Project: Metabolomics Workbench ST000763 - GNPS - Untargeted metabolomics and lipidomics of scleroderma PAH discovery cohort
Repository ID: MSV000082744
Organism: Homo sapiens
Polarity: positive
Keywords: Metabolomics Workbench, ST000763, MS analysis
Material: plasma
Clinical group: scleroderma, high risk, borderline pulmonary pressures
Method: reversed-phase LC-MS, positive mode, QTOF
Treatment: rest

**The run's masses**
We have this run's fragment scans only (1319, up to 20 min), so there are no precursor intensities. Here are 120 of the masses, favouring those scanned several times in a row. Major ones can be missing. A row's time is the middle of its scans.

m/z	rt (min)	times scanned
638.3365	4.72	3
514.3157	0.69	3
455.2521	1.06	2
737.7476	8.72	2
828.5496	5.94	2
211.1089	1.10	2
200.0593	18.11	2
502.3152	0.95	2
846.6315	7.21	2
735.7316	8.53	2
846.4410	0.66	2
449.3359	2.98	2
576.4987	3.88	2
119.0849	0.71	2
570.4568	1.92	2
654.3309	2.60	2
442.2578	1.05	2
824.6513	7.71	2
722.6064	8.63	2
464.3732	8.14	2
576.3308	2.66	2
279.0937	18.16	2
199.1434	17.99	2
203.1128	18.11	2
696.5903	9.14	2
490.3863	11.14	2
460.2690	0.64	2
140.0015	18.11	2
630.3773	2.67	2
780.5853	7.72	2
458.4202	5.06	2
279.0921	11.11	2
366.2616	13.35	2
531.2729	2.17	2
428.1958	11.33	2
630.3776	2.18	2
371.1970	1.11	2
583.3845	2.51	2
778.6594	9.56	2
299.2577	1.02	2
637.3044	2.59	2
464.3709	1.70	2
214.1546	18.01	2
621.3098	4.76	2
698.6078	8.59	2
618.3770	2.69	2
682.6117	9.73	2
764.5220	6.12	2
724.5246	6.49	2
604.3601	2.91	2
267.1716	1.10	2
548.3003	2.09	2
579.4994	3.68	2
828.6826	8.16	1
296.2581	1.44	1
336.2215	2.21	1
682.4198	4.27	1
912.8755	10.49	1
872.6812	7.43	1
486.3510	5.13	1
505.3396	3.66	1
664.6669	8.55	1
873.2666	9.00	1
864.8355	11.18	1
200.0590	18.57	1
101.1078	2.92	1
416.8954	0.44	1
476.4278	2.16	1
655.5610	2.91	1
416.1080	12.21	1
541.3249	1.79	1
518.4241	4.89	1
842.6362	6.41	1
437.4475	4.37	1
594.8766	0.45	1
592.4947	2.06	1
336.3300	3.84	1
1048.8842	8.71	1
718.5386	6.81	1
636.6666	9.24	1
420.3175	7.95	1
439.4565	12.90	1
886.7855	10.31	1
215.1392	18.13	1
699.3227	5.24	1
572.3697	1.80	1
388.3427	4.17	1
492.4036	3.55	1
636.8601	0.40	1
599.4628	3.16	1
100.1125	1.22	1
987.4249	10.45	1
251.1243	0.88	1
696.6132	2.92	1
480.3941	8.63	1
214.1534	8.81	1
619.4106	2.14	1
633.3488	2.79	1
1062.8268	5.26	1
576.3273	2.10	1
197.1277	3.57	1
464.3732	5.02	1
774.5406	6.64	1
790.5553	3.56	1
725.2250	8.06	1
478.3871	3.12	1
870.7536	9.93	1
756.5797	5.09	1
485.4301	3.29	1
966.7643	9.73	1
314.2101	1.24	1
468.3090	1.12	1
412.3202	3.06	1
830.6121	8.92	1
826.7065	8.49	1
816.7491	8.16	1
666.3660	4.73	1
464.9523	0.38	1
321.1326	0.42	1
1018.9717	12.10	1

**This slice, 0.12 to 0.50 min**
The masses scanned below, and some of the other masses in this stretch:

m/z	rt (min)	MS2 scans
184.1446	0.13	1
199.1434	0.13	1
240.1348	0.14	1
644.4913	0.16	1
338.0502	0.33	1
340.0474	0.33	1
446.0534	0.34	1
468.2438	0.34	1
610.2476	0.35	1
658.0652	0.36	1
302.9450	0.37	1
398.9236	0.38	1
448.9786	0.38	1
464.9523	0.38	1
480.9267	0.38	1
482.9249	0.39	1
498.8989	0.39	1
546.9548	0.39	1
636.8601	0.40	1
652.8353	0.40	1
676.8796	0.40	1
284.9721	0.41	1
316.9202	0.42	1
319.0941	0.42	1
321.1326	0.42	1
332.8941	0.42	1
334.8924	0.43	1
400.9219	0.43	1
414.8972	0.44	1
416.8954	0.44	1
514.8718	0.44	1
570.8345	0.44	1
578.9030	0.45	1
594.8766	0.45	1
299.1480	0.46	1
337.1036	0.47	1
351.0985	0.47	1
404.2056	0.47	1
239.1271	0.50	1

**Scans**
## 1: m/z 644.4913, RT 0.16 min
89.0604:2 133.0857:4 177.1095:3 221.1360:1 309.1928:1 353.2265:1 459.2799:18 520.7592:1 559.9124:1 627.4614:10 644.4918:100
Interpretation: [M+NH4]+ of C32H66O11; a weak lead is CCCCCCCCCCCCOCCOCCOCCOCCOCCOCCOCCOCCOCCOCCO or something close to it. Class: Organooxygen compounds.
Peak assignments:
- 89.0604 C4H9O2+
- 133.0857 C6H13O3+
- 309.1928 C14H29O7+
- 459.2799 C20H43O11+
- 644.4918 precursor
Possible structures for C32H66O11 [M+NH4]+ (probability):
- CCCCCCCCCCCCOCCOCCOCCOCCOCCOCCOCCOCCOCCOCCO 0.19
- CCCCCCCCCCC(C)OCCOCCOCCOCCOCCOCCOCCOCCOCCOCCO (in silico) 0.03
- other 0.78

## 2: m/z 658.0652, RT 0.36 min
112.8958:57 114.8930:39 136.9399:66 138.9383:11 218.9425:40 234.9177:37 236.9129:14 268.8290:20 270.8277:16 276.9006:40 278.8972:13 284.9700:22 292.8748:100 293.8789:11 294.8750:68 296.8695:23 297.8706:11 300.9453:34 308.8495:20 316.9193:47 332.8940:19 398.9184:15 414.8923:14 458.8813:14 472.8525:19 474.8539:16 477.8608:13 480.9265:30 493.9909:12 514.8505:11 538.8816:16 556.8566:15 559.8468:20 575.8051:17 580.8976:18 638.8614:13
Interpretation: Likely inorganic or metal-containing ion.

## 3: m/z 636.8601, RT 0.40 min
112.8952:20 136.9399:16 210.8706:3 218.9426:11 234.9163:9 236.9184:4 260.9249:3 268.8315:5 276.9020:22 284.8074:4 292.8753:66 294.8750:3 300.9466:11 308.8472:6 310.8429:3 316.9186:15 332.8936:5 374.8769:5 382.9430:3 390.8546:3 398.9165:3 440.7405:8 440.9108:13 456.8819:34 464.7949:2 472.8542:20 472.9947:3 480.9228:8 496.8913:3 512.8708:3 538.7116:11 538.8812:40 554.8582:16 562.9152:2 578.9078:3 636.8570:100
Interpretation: Likely inorganic or metal-containing ion.

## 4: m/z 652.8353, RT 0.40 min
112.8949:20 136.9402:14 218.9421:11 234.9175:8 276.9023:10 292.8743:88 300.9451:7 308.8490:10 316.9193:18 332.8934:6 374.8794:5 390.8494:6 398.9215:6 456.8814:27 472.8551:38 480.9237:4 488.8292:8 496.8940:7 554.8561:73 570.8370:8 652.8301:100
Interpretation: Likely inorganic or metal-containing ion.

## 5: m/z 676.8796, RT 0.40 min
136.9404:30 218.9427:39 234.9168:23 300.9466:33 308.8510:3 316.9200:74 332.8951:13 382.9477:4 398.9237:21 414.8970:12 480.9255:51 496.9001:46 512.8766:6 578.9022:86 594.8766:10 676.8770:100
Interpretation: Likely inorganic or metal-containing ion.

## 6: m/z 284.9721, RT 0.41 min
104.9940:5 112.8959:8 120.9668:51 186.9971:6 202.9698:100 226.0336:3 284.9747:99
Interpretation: Likely inorganic or metal-containing ion.

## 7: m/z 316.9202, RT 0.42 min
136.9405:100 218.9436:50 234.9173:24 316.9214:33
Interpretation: Likely salt cluster ion: C4H9O8PNaK2+.

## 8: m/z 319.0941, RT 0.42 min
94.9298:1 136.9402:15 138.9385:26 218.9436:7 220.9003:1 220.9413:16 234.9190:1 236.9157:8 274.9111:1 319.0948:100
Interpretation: Ion formula probably C15H20KO5+. Another ion of the same compound would help confirm this.

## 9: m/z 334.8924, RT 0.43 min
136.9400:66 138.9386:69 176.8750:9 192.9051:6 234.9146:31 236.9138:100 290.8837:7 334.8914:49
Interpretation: Likely inorganic or metal-containing ion.

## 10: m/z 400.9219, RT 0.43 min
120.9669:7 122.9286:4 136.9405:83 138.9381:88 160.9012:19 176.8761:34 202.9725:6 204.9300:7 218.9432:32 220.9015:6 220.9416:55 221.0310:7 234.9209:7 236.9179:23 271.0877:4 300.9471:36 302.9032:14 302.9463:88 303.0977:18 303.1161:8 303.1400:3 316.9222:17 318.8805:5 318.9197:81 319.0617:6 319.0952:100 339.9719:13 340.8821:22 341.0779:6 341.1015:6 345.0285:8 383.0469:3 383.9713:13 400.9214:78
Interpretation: Likely inorganic or metal-containing ion.

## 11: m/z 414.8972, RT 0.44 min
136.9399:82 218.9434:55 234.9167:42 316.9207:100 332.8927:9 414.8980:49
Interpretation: Likely inorganic or metal-containing ion.

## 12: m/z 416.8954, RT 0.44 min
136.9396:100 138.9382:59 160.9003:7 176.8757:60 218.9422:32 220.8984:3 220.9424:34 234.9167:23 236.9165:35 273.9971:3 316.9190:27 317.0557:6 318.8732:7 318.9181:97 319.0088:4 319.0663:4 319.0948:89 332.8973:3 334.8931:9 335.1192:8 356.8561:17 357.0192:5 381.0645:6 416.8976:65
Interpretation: Likely inorganic or metal-containing ion.

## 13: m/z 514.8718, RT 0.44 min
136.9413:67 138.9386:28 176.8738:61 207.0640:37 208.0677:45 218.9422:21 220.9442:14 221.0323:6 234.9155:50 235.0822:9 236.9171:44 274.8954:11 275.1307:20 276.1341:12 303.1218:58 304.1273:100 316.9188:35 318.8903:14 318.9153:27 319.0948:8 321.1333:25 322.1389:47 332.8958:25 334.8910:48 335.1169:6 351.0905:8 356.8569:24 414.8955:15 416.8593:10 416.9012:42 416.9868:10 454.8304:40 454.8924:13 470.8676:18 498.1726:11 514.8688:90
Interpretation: Likely inorganic or metal-containing ion. This scan alone may not settle the call.

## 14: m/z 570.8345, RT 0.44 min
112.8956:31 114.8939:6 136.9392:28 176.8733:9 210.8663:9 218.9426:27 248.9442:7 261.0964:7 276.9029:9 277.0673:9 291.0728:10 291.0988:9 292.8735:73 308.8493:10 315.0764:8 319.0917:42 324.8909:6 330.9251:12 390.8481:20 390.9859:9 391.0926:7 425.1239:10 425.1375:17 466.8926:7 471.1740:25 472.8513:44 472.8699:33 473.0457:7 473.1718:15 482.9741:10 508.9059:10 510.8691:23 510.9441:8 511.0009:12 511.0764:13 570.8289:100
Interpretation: Likely inorganic or metal-containing ion. This scan alone may not settle the call.

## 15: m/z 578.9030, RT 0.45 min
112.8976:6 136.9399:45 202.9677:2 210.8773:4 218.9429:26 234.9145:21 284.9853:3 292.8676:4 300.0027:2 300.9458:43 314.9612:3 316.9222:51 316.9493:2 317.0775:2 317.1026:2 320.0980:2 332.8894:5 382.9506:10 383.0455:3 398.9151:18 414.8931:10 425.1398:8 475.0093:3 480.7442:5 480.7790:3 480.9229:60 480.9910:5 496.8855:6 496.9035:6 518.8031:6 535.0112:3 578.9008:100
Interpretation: Likely inorganic or metal-containing ion.

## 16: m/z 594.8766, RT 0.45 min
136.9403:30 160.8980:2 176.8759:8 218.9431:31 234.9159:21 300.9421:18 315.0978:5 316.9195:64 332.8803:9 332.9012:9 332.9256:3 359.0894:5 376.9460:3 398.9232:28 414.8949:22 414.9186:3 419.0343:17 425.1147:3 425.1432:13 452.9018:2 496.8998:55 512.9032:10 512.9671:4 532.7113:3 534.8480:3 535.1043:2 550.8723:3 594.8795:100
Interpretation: Likely inorganic or metal-containing ion.

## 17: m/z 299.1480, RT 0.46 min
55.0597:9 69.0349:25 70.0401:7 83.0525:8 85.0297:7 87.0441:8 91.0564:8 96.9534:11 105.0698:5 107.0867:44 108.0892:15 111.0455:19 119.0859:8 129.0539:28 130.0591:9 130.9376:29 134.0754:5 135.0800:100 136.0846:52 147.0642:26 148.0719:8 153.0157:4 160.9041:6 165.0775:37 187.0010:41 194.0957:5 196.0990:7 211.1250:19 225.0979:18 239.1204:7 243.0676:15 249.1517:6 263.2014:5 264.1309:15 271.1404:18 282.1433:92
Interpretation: Ion formula probably C15H23O6+. Another ion of the same compound would help confirm this.

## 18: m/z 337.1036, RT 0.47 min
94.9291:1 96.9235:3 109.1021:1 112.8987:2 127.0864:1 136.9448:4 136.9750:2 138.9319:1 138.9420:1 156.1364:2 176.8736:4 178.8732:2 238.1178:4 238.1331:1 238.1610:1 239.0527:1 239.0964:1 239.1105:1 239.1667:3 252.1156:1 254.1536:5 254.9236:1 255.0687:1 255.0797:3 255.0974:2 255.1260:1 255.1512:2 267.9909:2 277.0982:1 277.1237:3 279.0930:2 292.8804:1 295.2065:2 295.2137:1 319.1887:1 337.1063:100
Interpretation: Ion formula probably C18H18NaO5+. Another ion of the same compound would help confirm this.

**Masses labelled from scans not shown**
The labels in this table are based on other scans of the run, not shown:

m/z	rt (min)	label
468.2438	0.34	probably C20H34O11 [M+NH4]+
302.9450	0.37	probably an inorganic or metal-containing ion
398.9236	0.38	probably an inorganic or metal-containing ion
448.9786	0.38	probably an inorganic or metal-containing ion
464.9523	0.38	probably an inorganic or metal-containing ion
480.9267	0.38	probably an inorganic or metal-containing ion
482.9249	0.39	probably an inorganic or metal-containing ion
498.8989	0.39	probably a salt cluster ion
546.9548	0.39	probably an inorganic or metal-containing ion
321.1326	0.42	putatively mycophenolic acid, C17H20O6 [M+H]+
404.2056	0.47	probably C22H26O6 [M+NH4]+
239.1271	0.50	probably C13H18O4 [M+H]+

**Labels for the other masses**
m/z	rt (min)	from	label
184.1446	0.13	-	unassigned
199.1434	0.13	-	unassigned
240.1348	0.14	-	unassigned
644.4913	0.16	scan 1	tentatively CCCCCCCCCCCCOCCOCCOCCOCCOCCOCCOCCOCCOCCOCCO or an isomer, C32H66O11 [M+NH4]+, usually a lab contaminant
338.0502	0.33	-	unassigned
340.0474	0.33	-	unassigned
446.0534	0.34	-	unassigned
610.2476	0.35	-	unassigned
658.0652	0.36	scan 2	probably an inorganic or metal-containing ion
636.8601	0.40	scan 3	probably an inorganic or metal-containing ion
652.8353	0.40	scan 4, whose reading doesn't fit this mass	unassigned
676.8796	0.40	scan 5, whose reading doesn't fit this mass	unassigned
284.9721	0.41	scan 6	probably an inorganic or metal-containing ion
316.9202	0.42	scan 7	probably a salt cluster ion
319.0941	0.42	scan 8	tentatively C15H20KO5+
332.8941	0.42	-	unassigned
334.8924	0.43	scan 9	probably an inorganic or metal-containing ion
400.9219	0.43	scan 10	probably an inorganic or metal-containing ion
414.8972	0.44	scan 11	probably an inorganic or metal-containing ion
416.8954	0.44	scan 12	probably an inorganic or metal-containing ion
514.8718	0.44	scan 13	probably an inorganic or metal-containing ion
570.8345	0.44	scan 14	probably an inorganic or metal-containing ion
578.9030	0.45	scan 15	probably an inorganic or metal-containing ion
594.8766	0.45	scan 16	probably an inorganic or metal-containing ion
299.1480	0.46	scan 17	tentatively C15H23O6+
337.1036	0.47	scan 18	tentatively C18H18NaO5+
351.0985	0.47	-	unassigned